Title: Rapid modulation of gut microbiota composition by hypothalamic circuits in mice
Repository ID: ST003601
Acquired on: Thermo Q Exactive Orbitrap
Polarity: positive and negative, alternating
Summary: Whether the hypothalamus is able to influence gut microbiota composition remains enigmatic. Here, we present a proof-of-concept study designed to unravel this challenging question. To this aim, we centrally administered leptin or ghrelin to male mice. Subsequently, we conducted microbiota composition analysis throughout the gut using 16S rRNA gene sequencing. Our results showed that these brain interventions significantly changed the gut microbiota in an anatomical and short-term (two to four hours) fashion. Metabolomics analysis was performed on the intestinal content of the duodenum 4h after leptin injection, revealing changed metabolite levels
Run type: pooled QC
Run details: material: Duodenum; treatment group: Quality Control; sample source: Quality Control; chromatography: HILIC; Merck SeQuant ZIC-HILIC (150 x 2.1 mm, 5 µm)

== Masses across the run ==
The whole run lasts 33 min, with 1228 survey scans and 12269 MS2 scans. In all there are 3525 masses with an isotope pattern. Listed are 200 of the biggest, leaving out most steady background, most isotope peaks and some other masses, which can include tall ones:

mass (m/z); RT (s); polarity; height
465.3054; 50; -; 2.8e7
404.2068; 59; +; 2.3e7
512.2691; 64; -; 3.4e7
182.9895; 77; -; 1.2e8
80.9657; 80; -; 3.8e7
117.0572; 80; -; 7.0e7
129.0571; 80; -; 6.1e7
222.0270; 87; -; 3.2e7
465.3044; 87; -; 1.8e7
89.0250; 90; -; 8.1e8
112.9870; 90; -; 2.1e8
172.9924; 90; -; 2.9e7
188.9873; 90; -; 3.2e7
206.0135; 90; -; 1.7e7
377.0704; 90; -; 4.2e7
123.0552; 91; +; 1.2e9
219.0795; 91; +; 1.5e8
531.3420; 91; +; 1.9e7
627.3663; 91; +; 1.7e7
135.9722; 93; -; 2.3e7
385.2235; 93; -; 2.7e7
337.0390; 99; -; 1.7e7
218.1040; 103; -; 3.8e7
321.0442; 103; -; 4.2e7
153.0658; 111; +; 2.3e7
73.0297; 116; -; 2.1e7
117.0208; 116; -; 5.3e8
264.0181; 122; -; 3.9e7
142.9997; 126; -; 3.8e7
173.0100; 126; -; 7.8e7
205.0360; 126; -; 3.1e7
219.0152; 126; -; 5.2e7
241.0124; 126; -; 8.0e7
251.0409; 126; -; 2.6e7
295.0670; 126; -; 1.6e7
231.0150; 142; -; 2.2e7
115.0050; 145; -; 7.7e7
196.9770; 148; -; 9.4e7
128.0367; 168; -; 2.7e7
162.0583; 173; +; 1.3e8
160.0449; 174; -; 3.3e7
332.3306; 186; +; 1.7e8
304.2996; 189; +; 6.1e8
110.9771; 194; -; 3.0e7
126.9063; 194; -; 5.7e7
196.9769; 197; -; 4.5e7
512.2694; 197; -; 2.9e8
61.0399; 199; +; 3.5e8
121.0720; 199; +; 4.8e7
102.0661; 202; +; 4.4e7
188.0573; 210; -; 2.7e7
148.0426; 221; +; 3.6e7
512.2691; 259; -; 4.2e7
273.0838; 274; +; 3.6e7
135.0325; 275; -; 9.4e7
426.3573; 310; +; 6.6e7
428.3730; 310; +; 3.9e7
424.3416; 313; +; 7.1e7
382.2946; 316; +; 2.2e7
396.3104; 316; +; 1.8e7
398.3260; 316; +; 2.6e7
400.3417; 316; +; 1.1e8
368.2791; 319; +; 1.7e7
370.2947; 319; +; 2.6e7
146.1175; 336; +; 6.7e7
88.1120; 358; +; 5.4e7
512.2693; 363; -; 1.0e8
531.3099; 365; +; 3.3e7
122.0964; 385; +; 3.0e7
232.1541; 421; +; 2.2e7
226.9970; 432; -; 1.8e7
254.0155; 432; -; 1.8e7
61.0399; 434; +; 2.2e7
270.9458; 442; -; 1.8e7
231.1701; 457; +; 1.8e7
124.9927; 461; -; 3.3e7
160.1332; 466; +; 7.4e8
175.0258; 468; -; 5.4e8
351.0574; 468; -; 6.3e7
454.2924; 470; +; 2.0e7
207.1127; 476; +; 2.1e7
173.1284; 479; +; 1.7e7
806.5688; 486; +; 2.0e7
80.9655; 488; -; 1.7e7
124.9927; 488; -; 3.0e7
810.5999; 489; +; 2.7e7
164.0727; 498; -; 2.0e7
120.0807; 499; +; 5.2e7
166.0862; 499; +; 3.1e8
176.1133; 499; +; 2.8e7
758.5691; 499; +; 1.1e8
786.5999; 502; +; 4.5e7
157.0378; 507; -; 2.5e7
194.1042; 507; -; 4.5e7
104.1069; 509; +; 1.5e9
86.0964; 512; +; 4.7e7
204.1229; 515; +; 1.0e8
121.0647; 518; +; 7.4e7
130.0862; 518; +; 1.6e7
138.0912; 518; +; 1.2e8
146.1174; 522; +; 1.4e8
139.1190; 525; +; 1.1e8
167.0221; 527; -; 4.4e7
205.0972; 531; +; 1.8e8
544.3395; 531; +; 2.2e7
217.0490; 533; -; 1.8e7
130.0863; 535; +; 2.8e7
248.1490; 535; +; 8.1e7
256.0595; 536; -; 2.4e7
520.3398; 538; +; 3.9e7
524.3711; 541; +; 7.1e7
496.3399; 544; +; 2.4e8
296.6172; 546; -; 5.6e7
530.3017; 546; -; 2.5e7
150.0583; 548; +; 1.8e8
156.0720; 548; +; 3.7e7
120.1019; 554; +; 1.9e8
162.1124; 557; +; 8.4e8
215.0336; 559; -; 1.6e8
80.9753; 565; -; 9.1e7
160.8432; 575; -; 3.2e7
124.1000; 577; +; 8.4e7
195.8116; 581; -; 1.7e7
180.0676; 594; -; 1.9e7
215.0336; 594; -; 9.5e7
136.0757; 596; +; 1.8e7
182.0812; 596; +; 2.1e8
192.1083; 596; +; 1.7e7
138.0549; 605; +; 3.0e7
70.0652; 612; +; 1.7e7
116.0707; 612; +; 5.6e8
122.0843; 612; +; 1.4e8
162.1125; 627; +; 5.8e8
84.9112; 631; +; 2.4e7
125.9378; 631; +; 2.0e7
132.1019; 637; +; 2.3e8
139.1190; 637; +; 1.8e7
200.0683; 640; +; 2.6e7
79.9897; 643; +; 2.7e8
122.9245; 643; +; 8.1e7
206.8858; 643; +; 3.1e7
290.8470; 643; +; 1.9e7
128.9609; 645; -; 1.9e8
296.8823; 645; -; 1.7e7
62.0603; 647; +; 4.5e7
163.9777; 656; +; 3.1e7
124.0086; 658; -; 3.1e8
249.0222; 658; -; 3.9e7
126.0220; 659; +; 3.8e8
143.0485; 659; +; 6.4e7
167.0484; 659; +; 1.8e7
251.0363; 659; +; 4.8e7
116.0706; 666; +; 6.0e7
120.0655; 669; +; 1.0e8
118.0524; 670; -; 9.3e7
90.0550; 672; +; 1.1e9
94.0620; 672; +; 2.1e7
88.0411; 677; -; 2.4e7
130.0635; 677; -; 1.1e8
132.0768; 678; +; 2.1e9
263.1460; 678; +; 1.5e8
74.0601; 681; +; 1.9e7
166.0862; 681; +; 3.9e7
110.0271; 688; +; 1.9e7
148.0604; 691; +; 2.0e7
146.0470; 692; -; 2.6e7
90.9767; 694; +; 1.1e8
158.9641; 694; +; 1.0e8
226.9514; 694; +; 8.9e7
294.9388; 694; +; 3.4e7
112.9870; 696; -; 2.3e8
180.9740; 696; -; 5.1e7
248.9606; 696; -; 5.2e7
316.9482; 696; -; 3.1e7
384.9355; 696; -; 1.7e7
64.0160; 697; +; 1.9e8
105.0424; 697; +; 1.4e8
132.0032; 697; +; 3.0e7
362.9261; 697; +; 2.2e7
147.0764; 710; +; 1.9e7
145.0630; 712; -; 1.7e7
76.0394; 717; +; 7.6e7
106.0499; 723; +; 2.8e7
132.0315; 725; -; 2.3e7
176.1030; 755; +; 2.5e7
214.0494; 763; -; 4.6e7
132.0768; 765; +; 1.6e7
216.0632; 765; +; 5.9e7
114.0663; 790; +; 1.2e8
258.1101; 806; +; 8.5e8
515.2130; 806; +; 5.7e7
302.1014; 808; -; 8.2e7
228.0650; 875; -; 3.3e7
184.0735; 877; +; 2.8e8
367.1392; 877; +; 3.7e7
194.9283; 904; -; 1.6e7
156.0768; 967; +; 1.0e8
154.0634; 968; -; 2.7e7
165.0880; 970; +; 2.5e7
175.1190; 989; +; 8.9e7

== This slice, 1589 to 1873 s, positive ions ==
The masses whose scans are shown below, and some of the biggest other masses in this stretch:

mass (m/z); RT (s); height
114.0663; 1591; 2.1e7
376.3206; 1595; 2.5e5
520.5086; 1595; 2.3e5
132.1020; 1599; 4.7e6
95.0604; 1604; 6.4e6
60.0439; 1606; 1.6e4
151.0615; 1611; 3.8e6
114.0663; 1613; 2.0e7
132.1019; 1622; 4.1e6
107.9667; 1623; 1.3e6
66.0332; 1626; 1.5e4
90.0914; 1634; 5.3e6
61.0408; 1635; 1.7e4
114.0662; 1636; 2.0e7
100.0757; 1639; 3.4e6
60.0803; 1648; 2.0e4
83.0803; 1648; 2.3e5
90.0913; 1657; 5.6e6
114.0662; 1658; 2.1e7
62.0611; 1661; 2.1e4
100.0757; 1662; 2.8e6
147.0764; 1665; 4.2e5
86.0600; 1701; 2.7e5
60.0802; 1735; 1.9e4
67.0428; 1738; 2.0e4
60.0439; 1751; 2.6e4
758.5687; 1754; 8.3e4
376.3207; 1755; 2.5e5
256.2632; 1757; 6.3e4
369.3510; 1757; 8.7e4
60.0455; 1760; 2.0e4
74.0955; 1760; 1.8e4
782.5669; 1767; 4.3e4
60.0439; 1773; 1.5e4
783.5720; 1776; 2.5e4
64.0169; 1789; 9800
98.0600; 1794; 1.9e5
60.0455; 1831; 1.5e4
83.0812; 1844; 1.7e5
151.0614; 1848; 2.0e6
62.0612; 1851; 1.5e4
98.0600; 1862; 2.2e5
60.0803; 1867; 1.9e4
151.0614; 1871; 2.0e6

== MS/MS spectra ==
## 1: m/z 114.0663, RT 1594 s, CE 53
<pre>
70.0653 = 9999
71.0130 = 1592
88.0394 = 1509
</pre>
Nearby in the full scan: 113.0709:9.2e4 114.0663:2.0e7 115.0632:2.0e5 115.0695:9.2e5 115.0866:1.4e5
C4H8N3O+; most likely C4H7N3O as [M+H]+. No structure assigned.

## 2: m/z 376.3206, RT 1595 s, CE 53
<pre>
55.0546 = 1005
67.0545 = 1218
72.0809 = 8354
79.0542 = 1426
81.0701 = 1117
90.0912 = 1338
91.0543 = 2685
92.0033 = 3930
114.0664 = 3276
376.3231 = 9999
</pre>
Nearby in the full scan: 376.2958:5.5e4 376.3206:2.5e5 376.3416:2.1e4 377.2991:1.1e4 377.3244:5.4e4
C24H42NO2+; most likely C24H41NO2 as [M+H]+. No structure assigned. Estimated probability 0.92. Class: Fatty Acyls.
Fragment ions:
- m/z 55.0546 C4H7+
- m/z 67.0545 C5H7+
- m/z 72.0809 C4H10N+
- m/z 79.0542 C6H7+
- m/z 81.0701 C6H9+
- m/z 90.0912 C4H12NO+
- m/z 91.0543 C7H7+
- m/z 376.3231 C24H42NO2+ (precursor)
Ranked candidates for C24H41NO2 [M+H]+:
- CCCCCC=CCC=CCC=CCC=CCCCC(=O)OCCN(C)C 0.46
- CCCCCCC#CC1CCCC1CC=CCCCC(=O)OCCN(C)C 0.09
- N-(4-hydroxybutyl)icosa-5,8,11,14-tetraenamide, CCCCCC=CCC=CCC=CCC=CCCCC(=O)NCCCCO 0.08
- none of these 0.37

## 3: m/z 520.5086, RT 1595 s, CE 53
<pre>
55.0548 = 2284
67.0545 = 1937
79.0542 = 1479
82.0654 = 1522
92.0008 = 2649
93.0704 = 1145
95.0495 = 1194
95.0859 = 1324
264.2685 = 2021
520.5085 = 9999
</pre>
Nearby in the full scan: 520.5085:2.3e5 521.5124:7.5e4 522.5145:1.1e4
Cer 18:1;O2/16:0, C34H67NO3, [M+H-H2O]+; ceramide by its class-specific fragments.
Fragment ions:
- m/z 55.0548 C4H7+
- m/z 67.0545 C5H7+
- m/z 79.0542 C6H7+
- m/z 82.0654 C5H8N+
- m/z 93.0704 C7H9+
- m/z 95.0495 C6H7O+
- m/z 95.0859 C7H11+
- m/z 264.2685 C18H34N+
- m/z 520.5085 C34H66NO2+ (precursor)

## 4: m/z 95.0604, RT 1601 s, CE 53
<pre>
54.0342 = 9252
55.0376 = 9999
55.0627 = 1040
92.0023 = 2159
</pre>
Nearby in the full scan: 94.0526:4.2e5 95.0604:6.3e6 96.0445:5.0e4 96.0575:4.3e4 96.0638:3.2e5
The ion is C5H7N2+. Much of the strong signal is not assigned to this ion.

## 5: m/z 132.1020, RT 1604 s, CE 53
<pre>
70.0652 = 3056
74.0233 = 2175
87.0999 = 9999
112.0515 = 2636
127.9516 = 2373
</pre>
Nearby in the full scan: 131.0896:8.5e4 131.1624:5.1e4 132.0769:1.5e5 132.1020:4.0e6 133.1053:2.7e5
C6H14NO2+; most likely C6H13NO2 as [M+H]+. No structure assigned. Much of the strong signal is not assigned to this ion.

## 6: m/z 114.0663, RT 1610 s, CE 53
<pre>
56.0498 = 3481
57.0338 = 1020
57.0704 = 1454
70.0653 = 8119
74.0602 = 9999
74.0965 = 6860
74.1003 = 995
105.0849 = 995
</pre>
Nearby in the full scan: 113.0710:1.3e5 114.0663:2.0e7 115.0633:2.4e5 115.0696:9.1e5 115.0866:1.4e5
C4H8N3O+; most likely C4H7N3O as [M+H]+. No structure assigned.

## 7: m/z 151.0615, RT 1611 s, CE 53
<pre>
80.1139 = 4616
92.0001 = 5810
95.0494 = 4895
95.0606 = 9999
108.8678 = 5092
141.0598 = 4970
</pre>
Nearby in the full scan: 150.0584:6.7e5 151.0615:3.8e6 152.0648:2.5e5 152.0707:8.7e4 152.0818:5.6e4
Tentative composition C6H7N4O+.

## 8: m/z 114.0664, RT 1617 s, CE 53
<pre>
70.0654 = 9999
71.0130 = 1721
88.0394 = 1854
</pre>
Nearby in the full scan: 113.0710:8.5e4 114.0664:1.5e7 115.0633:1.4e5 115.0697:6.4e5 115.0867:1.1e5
C4H8N3O+; most likely C4H7N3O as [M+H]+. No structure assigned.

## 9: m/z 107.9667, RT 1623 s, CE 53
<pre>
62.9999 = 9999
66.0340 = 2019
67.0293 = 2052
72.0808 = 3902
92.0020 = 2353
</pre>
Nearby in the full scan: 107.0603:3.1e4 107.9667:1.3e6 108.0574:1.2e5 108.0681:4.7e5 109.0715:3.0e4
Not annotated.

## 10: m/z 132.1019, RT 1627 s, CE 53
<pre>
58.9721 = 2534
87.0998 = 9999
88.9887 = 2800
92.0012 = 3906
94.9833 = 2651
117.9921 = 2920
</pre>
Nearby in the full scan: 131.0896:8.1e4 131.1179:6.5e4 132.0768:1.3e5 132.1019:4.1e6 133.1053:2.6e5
The ion is C6H14NO2+. Much of the strong signal is not assigned to this ion.

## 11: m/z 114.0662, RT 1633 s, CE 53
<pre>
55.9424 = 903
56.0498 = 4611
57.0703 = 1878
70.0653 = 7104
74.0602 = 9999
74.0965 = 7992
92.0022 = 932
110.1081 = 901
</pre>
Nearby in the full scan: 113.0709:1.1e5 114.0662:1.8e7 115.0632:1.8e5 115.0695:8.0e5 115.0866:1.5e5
The ion is C4H8N3O+. This scan alone may not settle the call.

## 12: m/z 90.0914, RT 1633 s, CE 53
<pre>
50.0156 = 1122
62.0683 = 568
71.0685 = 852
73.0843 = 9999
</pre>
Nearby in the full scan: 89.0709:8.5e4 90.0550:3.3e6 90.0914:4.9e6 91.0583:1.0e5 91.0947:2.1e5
The ion is C4H12NO+. Much of the strong signal is not assigned to this ion.

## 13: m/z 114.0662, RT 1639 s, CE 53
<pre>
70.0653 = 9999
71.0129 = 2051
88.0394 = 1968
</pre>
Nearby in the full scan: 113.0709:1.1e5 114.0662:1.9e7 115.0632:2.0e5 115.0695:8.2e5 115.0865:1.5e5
C4H8N3O+; most likely C4H7N3O as [M+H]+. No structure assigned.

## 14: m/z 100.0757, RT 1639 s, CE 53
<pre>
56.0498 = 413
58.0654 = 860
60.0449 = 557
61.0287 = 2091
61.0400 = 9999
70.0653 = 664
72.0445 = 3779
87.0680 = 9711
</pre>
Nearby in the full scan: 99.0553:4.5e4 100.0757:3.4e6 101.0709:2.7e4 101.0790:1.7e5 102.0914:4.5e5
The ion is C5H10NO+. Estimated probability 0.90.
Fragment ions:
- m/z 56.0498 C3H6N+ (C2H4O lost)
- m/z 58.0654 C3H8N+ (C2H2O lost)
- m/z 60.0449 C2H6NO+ (C3H4 lost)
- m/z 70.0653 C4H8N+ (CH2O lost)
- m/z 72.0445 C3H6NO+ (C2H4 lost)

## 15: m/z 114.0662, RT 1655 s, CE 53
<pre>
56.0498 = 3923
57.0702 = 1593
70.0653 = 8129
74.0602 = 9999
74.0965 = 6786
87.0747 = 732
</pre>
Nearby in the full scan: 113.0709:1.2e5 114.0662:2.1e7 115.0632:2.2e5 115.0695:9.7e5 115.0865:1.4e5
The ion is C4H8N3O+. This scan alone may not settle the call.

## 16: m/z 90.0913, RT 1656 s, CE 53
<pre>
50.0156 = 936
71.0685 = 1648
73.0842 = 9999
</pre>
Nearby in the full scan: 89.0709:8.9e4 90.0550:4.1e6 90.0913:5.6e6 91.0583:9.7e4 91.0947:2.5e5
The ion is C4H12NO+. Much of the strong signal is not assigned to this ion.

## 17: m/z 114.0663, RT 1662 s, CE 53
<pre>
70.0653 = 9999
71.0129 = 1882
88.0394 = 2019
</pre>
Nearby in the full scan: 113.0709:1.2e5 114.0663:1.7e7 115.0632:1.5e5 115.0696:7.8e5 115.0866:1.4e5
C4H8N3O+; most likely C4H7N3O as [M+H]+. No structure assigned.

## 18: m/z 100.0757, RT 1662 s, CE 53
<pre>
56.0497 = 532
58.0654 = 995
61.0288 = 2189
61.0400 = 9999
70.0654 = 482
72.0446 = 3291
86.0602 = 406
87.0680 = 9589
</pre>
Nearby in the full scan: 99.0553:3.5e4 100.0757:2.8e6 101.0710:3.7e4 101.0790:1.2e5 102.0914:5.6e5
The ion is C5H10NO+. Estimated probability 0.90.
Fragment ions:
- m/z 56.0497 C3H6N+ (C2H4O lost)
- m/z 58.0654 C3H8N+ (C2H2O lost)
- m/z 70.0654 C4H8N+ (CH2O lost)
- m/z 72.0446 C3H6NO+ (C2H4 lost)
- m/z 86.0602 C4H8NO+ (CH2 lost)

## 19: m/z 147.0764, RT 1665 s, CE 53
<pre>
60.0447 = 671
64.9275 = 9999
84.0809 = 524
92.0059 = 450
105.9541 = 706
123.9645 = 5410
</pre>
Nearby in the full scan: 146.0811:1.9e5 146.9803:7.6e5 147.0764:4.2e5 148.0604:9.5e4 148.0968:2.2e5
C5H11N2O3+; most likely C5H10N2O3 as [M+H]+. No structure assigned. Much of the strong signal is not assigned to this ion. The spectrum may be mixed.

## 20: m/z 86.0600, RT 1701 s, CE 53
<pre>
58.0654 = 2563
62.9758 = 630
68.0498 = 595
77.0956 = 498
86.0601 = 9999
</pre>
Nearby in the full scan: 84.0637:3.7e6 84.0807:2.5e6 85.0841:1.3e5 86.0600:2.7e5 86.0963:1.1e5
The ion is C4H8NO+. Estimated probability 0.99.
Fragment ions:
- m/z 58.0654 C3H8N+ (CO lost)
- m/z 68.0498 C4H6N+ (H2O lost)
- m/z 86.0601 C4H8NO+ (precursor)
Ranked candidates for C4H7NO [M+H]+:
- 2-(methylamino)cyclopropan-1-one, CNC1CC1=O 0.12
- 2-aminobut-3-enal, C=CC(N)C=O 0.03
- none of these 0.85

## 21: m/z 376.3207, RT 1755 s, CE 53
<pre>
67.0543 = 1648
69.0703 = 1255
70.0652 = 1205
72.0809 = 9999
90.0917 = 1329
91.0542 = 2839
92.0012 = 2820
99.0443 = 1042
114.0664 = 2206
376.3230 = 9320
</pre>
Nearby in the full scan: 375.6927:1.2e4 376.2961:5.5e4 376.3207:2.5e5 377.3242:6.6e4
C24H42NO2+; most likely C24H41NO2 as [M+H]+. No structure assigned. Estimated probability 0.92. Class: Fatty Acyls.
Fragment ions:
- m/z 67.0543 C5H7+
- m/z 69.0703 C5H9+
- m/z 70.0652 C4H8N+
- m/z 72.0809 C4H10N+
- m/z 90.0917 C4H12NO+
- m/z 91.0542 C7H7+
- m/z 99.0443 C5H7O2+
- m/z 376.3230 C24H42NO2+ (precursor)
Ranked candidates for C24H41NO2 [M+H]+:
- CCCCCC=CCC=CCC=CCC=CCCCC(=O)OCCN(C)C 0.46
- CCCCCCC#CC1CCCC1CC=CCCCC(=O)OCCN(C)C 0.09
- N-(4-hydroxybutyl)icosa-5,8,11,14-tetraenamide, CCCCCC=CCC=CCC=CCC=CCCCC(=O)NCCCCO 0.08
- none of these 0.37

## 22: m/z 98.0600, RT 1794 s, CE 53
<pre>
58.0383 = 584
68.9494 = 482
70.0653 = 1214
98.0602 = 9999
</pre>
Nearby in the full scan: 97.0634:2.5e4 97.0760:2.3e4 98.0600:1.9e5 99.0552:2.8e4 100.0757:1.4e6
The ion is C5H8NO+. Estimated probability 1.00.
Fragment ions:
- m/z 70.0653 C4H8N+ (CO lost)
- m/z 98.0602 C5H8NO+ (precursor)
Ranked candidates for C5H9NO2 [M+H-H2O]+:
- Proline, O=C(O)C1CCCN1 0.10
- none of these 0.90

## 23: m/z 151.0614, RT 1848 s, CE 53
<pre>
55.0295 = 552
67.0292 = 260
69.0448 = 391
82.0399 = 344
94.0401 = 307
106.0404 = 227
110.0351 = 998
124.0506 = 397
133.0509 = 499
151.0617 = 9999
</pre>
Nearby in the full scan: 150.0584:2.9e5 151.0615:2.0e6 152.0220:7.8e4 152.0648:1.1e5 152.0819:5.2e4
Level 3: related to the [M+H]+ ion of 1-Methylxanthine, Cn1c(=O)[nH]c2[nH]cnc2c1=O, with -O (-15.9949 Da). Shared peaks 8, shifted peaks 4. That gives C6H6N4O ([M+H]+). Treat the relationship as a lead only.
Fragment ions:
- m/z 55.0295 C2H3N2+ (C4H4N2O lost)
- m/z 67.0292 C3H3N2+ (C3H4N2O lost)
- m/z 69.0448 C3H5N2+ (C3H2N2O lost)
- m/z 82.0399 C3H4N3+ (C3H3NO lost)
- m/z 94.0401 C4H4N3+ (C2H3NO lost)
- m/z 106.0404 C5H4N3+ (CH3NO lost)
- m/z 110.0351 C4H4N3O+ (C2H3N lost)
- m/z 124.0506 C5H6N3O+ (HCN lost)
- m/z 133.0509 C6H5N4+ (H2O lost)
- m/z 151.0617 C6H7N4O+ (precursor)

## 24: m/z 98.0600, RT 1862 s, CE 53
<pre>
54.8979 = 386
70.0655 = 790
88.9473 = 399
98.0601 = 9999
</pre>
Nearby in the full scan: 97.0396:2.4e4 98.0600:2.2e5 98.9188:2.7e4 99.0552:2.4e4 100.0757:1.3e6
The ion is C5H8NO+. Estimated probability 0.92.
Fragment ions:
- m/z 70.0655 C4H8N+ (CO lost)
- m/z 98.0601 C5H8NO+ (precursor)
Ranked candidates:
- Proline, O=C(O)C1CCCN1 as [M+H-H2O]+ 0.11
- 3-prop-2-enylaziridin-2-one, C=CCC1NC1=O as [M+H]+ 0.03
- none of these 0.86

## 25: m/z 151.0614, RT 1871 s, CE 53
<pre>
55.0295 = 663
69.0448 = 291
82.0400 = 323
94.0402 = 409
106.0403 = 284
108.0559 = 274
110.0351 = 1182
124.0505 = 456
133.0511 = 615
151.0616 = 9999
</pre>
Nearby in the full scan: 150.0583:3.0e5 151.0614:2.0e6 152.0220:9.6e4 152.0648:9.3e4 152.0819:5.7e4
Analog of 3-methyladenine (Cn1cnc(N)c2ncnc1-2); mass difference +0.9840, +O -HN. 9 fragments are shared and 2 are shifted. So [M+H]+ of C6H6N4O. The link is tentative.
Fragment ions:
- m/z 55.0295 C2H3N2+ (C4H4N2O lost)
- m/z 69.0448 C3H5N2+ (C3H2N2O lost)
- m/z 82.0400 C3H4N3+ (C3H3NO lost)
- m/z 94.0402 C4H4N3+ (C2H3NO lost)
- m/z 106.0403 C5H4N3+ (CH3NO lost)
- m/z 108.0559 C5H6N3+ (HNCO lost)
- m/z 110.0351 C4H4N3O+ (C2H3N lost)
- m/z 124.0505 C5H6N3O+ (HCN lost)
- m/z 133.0511 C6H5N4+ (H2O lost)
- m/z 151.0616 C6H7N4O+ (precursor)

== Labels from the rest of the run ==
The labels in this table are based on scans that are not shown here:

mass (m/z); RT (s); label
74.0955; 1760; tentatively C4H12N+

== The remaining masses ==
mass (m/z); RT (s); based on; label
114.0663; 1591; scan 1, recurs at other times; probably C4H7N3O [M+H]+ (perhaps background, or a peak's tail)
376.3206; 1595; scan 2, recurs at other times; probably C24H41NO2 [M+H]+ (perhaps background, or a peak's tail)
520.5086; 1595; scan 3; Cer 18:1;O2/16:0, C34H67NO3 [M+H-H2O]+
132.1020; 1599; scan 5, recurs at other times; probably C6H13NO2 [M+H]+ (the spectrum may be mixed) (perhaps background, or a peak's tail)
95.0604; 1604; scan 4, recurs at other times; probably C5H7N2+ (the spectrum may be mixed) (perhaps background, or a peak's tail)
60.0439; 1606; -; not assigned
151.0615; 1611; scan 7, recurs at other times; tentatively C6H7N4O+ (perhaps background, or a peak's tail)
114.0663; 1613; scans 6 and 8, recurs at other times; probably C4H7N3O [M+H]+ (perhaps background, or a peak's tail)
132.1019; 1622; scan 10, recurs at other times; probably C6H14NO2+ (the spectrum may be mixed) (perhaps background, or a peak's tail)
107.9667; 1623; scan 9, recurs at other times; not assigned (perhaps background, or a peak's tail)
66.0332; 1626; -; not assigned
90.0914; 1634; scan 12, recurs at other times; probably C4H12NO+ (the spectrum may be mixed) (perhaps background, or a peak's tail)
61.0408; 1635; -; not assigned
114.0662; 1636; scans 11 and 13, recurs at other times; probably C4H7N3O [M+H]+ (perhaps background, or a peak's tail)
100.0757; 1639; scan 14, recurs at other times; C5H10NO+ (perhaps background, or a peak's tail)
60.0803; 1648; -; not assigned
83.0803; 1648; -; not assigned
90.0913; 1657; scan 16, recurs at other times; probably C4H12NO+ (the spectrum may be mixed) (perhaps background, or a peak's tail)
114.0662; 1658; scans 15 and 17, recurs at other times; probably C4H7N3O [M+H]+ (perhaps background, or a peak's tail)
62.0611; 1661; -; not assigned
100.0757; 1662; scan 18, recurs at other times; C5H10NO+ (perhaps background, or a peak's tail)
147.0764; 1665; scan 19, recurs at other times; probably C5H10N2O3 [M+H]+ (the spectrum may be mixed) (perhaps background, or a peak's tail)
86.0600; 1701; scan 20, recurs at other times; C4H8NO+ (perhaps background, or a peak's tail)
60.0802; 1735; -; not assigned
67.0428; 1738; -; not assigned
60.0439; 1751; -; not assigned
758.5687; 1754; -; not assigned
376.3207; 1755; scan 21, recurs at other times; probably C24H41NO2 [M+H]+ (perhaps background, or a peak's tail)
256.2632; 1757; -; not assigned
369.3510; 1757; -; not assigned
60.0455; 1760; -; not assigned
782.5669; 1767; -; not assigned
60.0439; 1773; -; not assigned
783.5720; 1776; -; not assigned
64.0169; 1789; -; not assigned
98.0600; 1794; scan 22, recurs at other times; C5H8NO+ (perhaps background, or a peak's tail)
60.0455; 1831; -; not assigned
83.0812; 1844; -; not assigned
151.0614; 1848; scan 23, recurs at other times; probably C6H6N4O [M+H]+ (perhaps background, or a peak's tail)
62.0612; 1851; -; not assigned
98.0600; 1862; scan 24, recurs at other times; C5H8NO+ (perhaps background, or a peak's tail)
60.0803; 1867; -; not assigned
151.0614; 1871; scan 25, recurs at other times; probably C6H6N4O [M+H]+ (perhaps background, or a peak's tail)